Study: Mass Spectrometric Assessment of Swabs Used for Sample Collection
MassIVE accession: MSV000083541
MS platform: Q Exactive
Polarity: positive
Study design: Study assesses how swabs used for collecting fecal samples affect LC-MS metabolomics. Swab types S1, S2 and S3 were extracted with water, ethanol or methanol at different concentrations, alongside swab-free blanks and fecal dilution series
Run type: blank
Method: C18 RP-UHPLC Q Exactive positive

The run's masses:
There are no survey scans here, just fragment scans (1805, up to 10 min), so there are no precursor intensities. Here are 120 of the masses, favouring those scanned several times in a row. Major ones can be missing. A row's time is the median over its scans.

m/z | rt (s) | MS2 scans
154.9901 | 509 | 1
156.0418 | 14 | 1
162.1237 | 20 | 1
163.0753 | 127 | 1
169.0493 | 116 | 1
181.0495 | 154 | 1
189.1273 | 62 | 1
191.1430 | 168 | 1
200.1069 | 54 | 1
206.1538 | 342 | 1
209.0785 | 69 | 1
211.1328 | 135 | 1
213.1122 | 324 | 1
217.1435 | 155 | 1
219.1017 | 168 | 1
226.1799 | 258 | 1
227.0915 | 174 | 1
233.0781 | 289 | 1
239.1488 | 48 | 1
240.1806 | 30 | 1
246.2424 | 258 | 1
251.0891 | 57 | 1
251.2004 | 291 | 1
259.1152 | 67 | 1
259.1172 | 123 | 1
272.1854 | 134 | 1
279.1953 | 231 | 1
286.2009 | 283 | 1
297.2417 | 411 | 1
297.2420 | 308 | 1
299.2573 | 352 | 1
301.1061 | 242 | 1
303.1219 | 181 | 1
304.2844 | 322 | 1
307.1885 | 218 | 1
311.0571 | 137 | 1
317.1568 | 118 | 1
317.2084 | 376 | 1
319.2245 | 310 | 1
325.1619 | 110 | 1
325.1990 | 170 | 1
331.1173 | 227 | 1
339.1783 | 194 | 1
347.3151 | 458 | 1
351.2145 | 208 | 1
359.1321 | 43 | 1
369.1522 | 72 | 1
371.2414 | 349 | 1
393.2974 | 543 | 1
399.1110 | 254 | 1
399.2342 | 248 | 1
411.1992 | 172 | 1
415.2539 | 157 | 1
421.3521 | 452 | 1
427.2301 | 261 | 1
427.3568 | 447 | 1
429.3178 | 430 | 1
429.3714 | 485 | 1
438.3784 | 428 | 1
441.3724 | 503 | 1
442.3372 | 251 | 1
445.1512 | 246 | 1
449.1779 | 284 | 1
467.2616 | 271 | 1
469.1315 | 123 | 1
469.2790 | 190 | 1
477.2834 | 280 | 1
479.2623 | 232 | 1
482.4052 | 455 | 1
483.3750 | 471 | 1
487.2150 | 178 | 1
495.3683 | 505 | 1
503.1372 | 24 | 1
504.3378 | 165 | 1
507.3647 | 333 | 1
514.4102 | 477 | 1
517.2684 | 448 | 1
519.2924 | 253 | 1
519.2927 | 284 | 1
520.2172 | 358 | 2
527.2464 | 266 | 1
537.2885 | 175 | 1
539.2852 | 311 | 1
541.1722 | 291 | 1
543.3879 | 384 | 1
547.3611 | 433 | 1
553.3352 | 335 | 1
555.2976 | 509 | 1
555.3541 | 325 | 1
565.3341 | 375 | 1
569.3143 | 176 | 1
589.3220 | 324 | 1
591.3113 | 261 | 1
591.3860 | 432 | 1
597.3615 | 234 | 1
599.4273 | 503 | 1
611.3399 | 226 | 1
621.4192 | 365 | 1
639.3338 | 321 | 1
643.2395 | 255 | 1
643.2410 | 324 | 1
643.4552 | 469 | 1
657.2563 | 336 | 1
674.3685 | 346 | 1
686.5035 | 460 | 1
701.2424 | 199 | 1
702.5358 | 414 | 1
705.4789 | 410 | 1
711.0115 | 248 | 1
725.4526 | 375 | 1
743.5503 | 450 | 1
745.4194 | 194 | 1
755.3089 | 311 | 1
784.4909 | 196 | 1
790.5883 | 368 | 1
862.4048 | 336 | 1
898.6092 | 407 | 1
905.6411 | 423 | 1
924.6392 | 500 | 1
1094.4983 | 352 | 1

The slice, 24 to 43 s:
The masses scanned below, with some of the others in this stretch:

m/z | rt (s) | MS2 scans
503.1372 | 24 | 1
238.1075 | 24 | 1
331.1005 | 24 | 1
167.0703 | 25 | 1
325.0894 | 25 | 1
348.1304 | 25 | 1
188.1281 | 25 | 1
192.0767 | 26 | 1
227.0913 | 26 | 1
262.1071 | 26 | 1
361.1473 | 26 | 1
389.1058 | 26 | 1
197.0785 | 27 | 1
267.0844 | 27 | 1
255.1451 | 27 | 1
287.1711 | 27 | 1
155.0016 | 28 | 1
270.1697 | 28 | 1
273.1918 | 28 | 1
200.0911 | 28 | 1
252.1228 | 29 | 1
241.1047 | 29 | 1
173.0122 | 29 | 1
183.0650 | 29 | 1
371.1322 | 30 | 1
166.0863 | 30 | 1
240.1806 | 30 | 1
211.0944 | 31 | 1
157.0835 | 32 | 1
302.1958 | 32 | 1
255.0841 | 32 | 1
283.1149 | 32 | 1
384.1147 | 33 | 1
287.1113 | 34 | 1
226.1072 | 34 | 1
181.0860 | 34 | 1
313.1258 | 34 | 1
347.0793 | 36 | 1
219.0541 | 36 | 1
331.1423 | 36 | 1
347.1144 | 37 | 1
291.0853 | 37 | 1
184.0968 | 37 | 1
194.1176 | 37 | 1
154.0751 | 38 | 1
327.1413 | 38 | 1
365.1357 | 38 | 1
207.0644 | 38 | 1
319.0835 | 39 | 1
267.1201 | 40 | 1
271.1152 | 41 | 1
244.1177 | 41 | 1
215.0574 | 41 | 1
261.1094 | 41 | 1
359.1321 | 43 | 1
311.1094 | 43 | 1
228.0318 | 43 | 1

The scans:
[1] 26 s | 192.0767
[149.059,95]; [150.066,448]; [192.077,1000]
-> Composition C9H10N3O2+; not identified further. Estimated probability 1.00.
Peak formulas, by exact mass:
  192.077 precursor
  150.066 C7H8N3O+
  149.059 C7H7N3O+•

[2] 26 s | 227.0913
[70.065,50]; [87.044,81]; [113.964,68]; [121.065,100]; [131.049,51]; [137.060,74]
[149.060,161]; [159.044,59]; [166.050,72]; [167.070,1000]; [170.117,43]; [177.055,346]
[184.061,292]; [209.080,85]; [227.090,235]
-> Likely formula C11H14O5 ([M+H]+, ion C11H15O5+). Estimated probability 0.94.
Peak formulas, by exact mass:
  227.090 precursor
  209.080 C11H13O4+
  177.055 C10H9O3+
  167.070 C9H11O3+
  159.044 C10H7O2+
  149.060 C9H9O2+
  137.060 C8H9O2+
  131.049 C9H7O+
  121.065 C8H9O+
  87.044 C4H7O2+

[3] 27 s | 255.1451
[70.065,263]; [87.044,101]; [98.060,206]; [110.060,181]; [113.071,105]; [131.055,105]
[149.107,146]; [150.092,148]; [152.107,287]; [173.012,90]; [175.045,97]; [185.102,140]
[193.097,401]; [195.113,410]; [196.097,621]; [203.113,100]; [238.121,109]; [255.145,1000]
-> Likely formula C11H18N4O3 ([M+H]+, ion C11H19N4O3+). Estimated probability 0.77. Likely class: Carboxylic acids and derivatives.
Peak formulas, by exact mass:
  255.145 precursor
  196.097 C10H14NO3+
  195.113 C10H15N2O2+
  193.097 C10H13N2O2+
  152.107 C9H14NO+
  150.092 C9H12NO+
  149.107 C9H13N2+
  113.071 C5H9N2O+
  110.060 C6H8NO+
  98.060 C5H8NO+
  87.044 C4H7O2+
  70.065 C4H8N+

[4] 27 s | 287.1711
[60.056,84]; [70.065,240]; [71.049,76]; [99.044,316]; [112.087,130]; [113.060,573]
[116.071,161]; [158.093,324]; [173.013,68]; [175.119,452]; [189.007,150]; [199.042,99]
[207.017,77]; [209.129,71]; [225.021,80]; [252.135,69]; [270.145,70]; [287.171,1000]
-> Likely formula C12H22N4O4 ([M+H]+, ion C12H23N4O4+). Estimated probability 0.97. Likely class: Carboxylic acids and derivatives.
Peak formulas, by exact mass:
  287.171 precursor
  270.145 C12H20N3O4+
  252.135 C12H18N3O3+
  209.129 C11H17N2O2+
  175.119 C6H15N4O2+
  158.093 C6H12N3O2+
  116.071 C5H10NO2+
  113.060 C6H9O2+
  112.087 C5H10N3+
  99.044 C5H7O2+
  71.049 C4H7O+
  70.065 C4H8N+
Chance of each structure for C12H22N4O4 [M+H]+:
  CC(=O)CCCC(=O)NC(CCCNC(=N)N)C(=O)O (in silico): 13%
  CCC(=O)CCC(=O)NC(CCCNC(=N)N)C(=O)O (in silico): 3%
  none of these: 84%

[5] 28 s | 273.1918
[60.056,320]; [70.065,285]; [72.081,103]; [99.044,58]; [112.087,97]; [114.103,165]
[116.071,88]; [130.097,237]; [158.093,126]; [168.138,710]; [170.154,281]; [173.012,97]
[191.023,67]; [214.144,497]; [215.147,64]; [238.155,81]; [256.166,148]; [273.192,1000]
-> Likely formula C12H24N4O3 ([M+H]+, ion C12H25N4O3+). Estimated probability 0.96. Likely class: Carboxylic acids and derivatives.
Peak formulas, by exact mass:
  273.192 precursor
  256.166 C12H22N3O3+
  238.155 C12H20N3O2+
  214.144 C11H20NO3+
  170.154 C10H20NO+
  168.138 C10H18NO+
  158.093 C6H12N3O2+
  130.097 C5H12N3O+
  116.071 C5H10NO2+
  114.103 C5H12N3+
  112.087 C5H10N3+
  99.044 C5H7O2+
  72.081 C4H10N+
  70.065 C4H8N+

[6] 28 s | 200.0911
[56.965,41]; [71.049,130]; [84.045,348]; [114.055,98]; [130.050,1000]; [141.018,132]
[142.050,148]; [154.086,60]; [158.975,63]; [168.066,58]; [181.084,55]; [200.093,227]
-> Composition C9H14NO4+; not identified further. Estimated probability 1.00. Likely class: Carboxylic acids and derivatives.
Peak formulas, by exact mass:
  200.093 precursor
  168.066 C8H10NO3+
  154.086 C8H12NO2+
  142.050 C6H8NO3+
  141.018 C6H5O4+
  130.050 C5H8NO3+
  114.055 C5H8NO2+
  84.045 C4H6NO+
  71.049 C4H7O+
Chance of each structure for C9H13NO4 [M+H]+:
  5-oxo-1-(3-oxobutyl)pyrrolidine-2-carboxylic acid, CC(=O)CCN1C(=O)CCC1C(=O)O: 45%
  1-butanoyl-5-oxopyrrolidine-2-carboxylic acid, CCCC(=O)N1C(=O)CCC1C(=O)O: 6%
  1-(2-methylpropanoyl)-5-oxopyrrolidine-2-carboxylic acid, CC(C)C(=O)N1C(=O)CCC1C(=O)O: 5%
  3-methyl-4-(3-oxobutyl)morpholine-2,5-dione, CC(=O)CCN1C(=O)COC(=O)C1C: 4%
  O=C1CCC(C(=O)OCC=CCO)N1 (in silico): 3%
  none of these: 37%

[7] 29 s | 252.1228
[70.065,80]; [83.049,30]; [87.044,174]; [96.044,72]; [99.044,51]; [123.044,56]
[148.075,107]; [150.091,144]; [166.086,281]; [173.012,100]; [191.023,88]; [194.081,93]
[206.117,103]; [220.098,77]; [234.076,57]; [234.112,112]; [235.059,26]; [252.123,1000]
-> Composition C13H18NO4+; not identified further. Estimated probability 0.99.
Peak formulas, by exact mass:
  252.123 precursor
  234.112 C13H16NO3+
  220.098 C12H14NO3+
  206.117 C12H16NO2+
  194.081 C10H12NO3+
  166.086 C9H12NO2+
  150.091 C9H12NO+
  148.075 C9H10NO+
  123.044 C7H7O2+
  99.044 C5H7O2+
  96.044 C5H6NO+
  87.044 C4H7O2+
  83.049 C5H7O+
  70.065 C4H8N+

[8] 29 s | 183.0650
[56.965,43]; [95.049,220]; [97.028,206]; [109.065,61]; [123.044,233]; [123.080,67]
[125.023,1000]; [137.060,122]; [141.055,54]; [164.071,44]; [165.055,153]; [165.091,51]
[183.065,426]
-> Likely formula C9H10O4 ([M+H]+, ion C9H11O4+). Estimated probability 0.96.
Peak formulas, by exact mass:
  183.065 precursor
  165.055 C9H9O3+
  141.055 C7H9O3+
  137.060 C8H9O2+
  125.023 C6H5O3+
  123.044 C7H7O2+
  109.065 C7H9O+
  97.028 C5H5O2+
  95.049 C6H7O+

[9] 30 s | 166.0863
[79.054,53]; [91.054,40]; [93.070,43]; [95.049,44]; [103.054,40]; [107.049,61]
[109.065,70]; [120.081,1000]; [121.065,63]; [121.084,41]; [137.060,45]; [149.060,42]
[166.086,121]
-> Composition C9H12NO2+; not identified further. Estimated probability 1.00.
Peak formulas, by exact mass:
  166.086 precursor
  149.060 C9H9O2+
  137.060 C8H9O2+
  121.065 C8H9O+
  120.081 C8H10N+
  109.065 C7H9O+
  107.049 C7H7O+
  103.054 C8H7+
  95.049 C6H7O+
  93.070 C7H9+
  91.054 C7H7+
  79.054 C6H7+

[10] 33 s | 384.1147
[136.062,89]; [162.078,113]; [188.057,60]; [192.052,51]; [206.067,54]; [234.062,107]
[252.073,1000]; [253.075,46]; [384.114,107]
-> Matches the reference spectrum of S-N6-succinyladenosine. Formula C14H17N5O8, ion [M+H]+, structure O=C(O)CC(Nc1ncnc2c1ncn2C1OC(CO)C(O)C1O)C(=O)O. Belongs to Nucleosides, nucleotides, and analogues > Purine nucleosides.
Peak formulas, by exact mass:
  384.114 precursor
  252.073 C9H10N5O4+ (piece *n1cnc2c(NC(CC(=O)O)C(=O)O)ncnc21)
  234.062 C9H8N5O3+
  206.067 C8H8N5O2+
  192.052 C7H6N5O2+
  188.057 C8H6N5O+
  162.078 C7H8N5+
  136.062 C5H6N5+ protonated adenine

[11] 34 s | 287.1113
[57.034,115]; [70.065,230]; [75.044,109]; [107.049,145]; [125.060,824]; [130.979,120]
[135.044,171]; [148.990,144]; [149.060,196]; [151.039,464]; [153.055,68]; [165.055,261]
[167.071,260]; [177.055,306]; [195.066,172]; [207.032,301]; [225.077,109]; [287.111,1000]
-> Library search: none. No confident formula. Precursor loses C6H10O5 to 125.060, C6H12O6 to 107.049. Low-mass fragments fit 153.055 C8H9O3+, 125.060 C7H9O2+, 107.049 C7H7O+, 75.044 C3H7O2+, 70.065 C4H8N+, 57.034 C3H5O+.

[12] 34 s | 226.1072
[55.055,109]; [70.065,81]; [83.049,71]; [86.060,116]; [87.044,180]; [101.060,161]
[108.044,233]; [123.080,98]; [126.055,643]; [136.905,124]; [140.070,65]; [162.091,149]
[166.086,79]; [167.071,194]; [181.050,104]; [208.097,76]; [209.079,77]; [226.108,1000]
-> Likely formula C11H15NO4 ([M+H]+, ion C11H16NO4+). Estimated probability 0.92.
Peak formulas, by exact mass:
  226.108 precursor
  208.097 C11H14NO3+
  181.050 C9H9O4+
  167.071 C9H11O3+
  166.086 C9H12NO2+
  162.091 C10H12NO+
  140.070 C7H10NO2+
  126.055 C6H8NO2+
  108.044 C6H6NO+
  101.060 C5H9O2+
  87.044 C4H7O2+
  86.060 C4H8NO+
  83.049 C5H7O+
  70.065 C4H8N+
  55.055 C4H7+

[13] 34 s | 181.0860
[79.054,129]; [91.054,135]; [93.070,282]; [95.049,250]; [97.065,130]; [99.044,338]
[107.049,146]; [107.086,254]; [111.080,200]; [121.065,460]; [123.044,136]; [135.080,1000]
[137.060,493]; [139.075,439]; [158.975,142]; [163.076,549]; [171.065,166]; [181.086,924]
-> Composition C10H13O3+; not identified further. Estimated probability 1.00.
Peak formulas, by exact mass:
  181.086 precursor
  163.076 C10H11O2+
  139.075 C8H11O2+
  137.060 C8H9O2+
  135.080 C9H11O+
  123.044 C7H7O2+
  121.065 C8H9O+
  111.080 C7H11O+
  107.086 C8H11+
  107.049 C7H7O+
  99.044 C5H7O2+
  97.065 C6H9O+
  95.049 C6H7O+
  93.070 C7H9+
  91.054 C7H7+
  79.054 C6H7+

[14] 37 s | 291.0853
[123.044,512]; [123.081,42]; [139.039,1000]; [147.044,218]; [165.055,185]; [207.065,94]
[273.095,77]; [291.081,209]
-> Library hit: epicatechin; C15H14O6; [M+H]+; c1c(O)cc2c(c1O)CC(O)C(c1ccc(O)c(O)c1)O2. The spectrum does not separate it from 3`,4,4`,5,7-Pentahydroxyflavan (Oc1cc(O)c2c(c1)OC(c1ccc(O)c(O)c1)CC2O). Class: Flavonoids.
Peak formulas, by exact mass:
  207.065 C11H11O4+
  165.055 C9H9O3+
  147.044 C9H7O2+
  139.039 C7H7O3+
  123.044 C7H7O2+

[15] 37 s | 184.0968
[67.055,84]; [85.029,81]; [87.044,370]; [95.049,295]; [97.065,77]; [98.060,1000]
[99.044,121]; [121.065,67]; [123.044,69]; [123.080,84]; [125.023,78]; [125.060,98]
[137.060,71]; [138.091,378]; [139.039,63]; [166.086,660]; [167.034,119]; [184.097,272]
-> Composition C9H14NO3+; not identified further. Estimated probability 0.99.
Peak formulas, by exact mass:
  184.097 precursor
  166.086 C9H12NO2+
  139.039 C7H7O3+
  138.091 C8H12NO+
  137.060 C8H9O2+
  125.060 C7H9O2+
  125.023 C6H5O3+
  123.044 C7H7O2+
  121.065 C8H9O+
  99.044 C5H7O2+
  98.060 C5H8NO+
  97.065 C6H9O+
  95.049 C6H7O+
  87.044 C4H7O2+
  85.029 C4H5O2+
  67.055 C5H7+
Chance of each structure for C9H13NO3 [M+H]+:
  4-(pent-4-ynoylamino)butanoic acid, C#CCCC(=O)NCCCC(=O)O: 11%
  none of these: 89%

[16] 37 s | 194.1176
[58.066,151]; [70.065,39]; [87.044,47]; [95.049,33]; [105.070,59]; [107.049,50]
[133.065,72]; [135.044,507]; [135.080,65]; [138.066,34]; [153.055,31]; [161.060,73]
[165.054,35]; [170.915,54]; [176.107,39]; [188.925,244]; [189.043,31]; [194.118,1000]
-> Likely formula C11H15NO2 ([M+H]+, ion C11H16NO2+). Estimated probability 0.74.
Peak formulas, by exact mass:
  194.118 precursor
  176.107 C11H14NO+
  135.080 C9H11O+
  135.044 C8H7O2+
  133.065 C9H9O+
  107.049 C7H7O+
  105.070 C8H9+
  95.049 C6H7O+
  87.044 C4H7O2+
  70.065 C4H8N+
  58.066 C3H8N+

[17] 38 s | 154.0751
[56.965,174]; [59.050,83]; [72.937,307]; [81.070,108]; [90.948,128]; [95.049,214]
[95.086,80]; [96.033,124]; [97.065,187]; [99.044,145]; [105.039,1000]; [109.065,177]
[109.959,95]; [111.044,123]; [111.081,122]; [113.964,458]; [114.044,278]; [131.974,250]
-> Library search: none. No confident formula. Low-mass fragments fit 111.044 C6H7O2+, 109.065 C7H9O+, 99.044 C5H7O2+, 97.065 C6H9O+, 95.049 C6H7O+, 81.070 C6H9+, 59.050 C3H7O+.

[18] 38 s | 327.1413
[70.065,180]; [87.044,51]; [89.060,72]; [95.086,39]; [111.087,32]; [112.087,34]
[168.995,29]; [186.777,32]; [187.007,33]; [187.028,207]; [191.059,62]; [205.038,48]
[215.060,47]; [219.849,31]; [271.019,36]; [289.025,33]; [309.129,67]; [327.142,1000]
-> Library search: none. No confident formula. Low-mass fragments fit 95.086 C7H11+, 89.060 C4H9O2+, 87.044 C4H7O2+, 70.065 C4H8N+.

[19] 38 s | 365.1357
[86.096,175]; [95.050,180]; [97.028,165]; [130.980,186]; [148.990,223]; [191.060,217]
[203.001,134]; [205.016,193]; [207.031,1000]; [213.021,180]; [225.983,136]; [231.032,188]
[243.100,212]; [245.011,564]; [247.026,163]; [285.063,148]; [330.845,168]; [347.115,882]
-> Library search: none. No confident formula. Low-mass fragments fit 97.028 C5H5O2+, 95.050 C6H7O+, 86.096 C5H12N+.

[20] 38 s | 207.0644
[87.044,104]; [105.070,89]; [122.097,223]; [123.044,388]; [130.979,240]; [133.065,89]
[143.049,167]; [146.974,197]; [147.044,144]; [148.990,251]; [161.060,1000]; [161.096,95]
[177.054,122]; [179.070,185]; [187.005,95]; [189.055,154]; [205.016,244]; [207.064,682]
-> Composition C11H11O4+; not identified further. Estimated probability 1.00.
Peak formulas, by exact mass:
  207.064 precursor
  189.055 C11H9O3+
  179.070 C10H11O3+
  177.054 C10H9O3+
  161.060 C10H9O2+
  147.044 C9H7O2+
  143.049 C10H7O+
  133.065 C9H9O+
  123.044 C7H7O2+
  105.070 C8H9+
  87.044 C4H7O2+

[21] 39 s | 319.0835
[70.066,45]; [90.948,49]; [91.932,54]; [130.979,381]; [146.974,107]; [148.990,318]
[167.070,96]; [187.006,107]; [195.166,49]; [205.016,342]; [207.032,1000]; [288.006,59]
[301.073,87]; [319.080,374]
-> Likely iron adduct ion: FeC12H23O6+. Estimated probability 0.56.

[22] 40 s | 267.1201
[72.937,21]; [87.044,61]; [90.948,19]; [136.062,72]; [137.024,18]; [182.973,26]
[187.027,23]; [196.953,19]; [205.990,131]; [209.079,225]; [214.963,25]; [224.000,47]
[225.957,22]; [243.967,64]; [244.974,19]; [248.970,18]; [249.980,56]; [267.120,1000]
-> Best ion formula, uncertain: C12H20NaO5+.

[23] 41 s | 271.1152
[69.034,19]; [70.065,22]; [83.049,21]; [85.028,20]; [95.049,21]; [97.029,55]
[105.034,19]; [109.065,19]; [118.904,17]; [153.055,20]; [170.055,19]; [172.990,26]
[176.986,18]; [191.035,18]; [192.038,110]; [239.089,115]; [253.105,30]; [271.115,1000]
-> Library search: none. No confident formula. Precursor loses H2O to 253.105, CH4O to 239.089. Low-mass fragments fit 95.049 C6H7O+, 85.028 C4H5O2+, 83.049 C5H7O+, 70.065 C4H8N+, 69.034 C4H5O+.

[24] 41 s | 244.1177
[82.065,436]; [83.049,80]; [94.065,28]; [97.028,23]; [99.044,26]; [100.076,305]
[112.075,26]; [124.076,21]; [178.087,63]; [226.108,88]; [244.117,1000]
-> Composition C11H18NO5+; not identified further. Estimated probability 1.00.
Peak formulas, by exact mass:
  244.117 precursor
  226.108 C11H16NO4+
  178.087 C10H12NO2+
  124.076 C7H10NO+
  112.075 C6H10NO+
  100.076 C5H10NO+
  99.044 C5H7O2+
  97.028 C5H5O2+
  94.065 C6H8N+
  83.049 C5H7O+
  82.065 C5H8N+

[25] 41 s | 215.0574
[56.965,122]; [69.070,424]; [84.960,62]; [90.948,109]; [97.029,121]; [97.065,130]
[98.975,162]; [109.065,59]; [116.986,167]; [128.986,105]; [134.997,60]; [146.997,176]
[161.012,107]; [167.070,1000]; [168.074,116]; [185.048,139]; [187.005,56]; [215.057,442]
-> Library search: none. No confident formula. Precursor loses CH2O to 185.048. Low-mass fragments fit 109.065 C7H9O+, 97.065 C6H9O+, 97.029 C5H5O2+, 69.070 C5H9+.

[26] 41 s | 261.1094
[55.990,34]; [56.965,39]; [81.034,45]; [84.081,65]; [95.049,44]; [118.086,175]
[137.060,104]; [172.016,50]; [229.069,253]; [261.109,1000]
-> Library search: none. No confident formula. Low-mass fragments fit 118.086 C5H12NO2+, 84.081 C5H10N+, 81.034 C5H5O+.

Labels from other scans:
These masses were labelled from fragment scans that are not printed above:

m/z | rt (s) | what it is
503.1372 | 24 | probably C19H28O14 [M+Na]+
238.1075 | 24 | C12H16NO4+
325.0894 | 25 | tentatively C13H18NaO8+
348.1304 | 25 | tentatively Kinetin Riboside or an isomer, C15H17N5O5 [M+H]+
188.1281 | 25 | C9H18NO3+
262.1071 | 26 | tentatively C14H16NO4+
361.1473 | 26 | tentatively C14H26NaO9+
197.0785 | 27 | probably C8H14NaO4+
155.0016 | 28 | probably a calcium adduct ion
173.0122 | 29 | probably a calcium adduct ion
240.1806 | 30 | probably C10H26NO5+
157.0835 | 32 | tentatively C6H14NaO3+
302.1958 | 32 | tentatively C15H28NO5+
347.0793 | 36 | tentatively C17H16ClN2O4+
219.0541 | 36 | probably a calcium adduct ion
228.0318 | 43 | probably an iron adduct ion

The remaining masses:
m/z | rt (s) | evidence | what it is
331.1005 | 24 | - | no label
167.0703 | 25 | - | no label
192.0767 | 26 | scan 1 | C9H10N3O2+
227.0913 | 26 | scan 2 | probably C11H14O5 [M+H]+
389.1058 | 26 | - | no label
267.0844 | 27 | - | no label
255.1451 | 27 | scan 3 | probably C11H18N4O3 [M+H]+
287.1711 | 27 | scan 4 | probably C12H22N4O4 [M+H]+
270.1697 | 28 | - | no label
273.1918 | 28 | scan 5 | probably C12H24N4O3 [M+H]+
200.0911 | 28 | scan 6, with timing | probably [M+NH4]+ of the molecule that gives 183.0650 (C9H10O4)
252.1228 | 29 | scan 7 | C13H18NO4+
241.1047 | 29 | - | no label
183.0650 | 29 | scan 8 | probably C9H10O4 [M+H]+
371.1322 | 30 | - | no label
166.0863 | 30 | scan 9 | C9H12NO2+
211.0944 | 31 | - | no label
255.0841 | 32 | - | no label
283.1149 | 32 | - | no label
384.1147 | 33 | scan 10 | putatively S-N6-succinyladenosine, C14H17N5O8 [M+H]+
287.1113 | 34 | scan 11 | no label
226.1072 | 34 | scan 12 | probably C11H15NO4 [M+H]+
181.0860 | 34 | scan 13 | C10H13O3+
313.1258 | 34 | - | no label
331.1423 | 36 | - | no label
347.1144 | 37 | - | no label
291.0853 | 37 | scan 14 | putatively epicatechin or an isomer, C15H14O6 [M+H]+
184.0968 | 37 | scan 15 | C9H14NO3+
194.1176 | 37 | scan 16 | probably C11H15NO2 [M+H]+
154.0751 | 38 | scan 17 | no label
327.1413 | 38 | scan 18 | no label
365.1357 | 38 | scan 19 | no label
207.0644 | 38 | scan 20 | C11H11O4+
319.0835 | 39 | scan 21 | probably an iron adduct ion
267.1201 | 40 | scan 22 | tentatively C12H20NaO5+
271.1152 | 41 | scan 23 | no label
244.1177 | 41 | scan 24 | C11H18NO5+
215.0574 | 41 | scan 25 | no label
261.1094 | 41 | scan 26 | no label
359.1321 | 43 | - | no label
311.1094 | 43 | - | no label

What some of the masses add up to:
- At 29 s, 2 masses probably come from one molecule, C9H10O4: 183.0650 [M+H]+ and 200.0911 [M+NH4]+.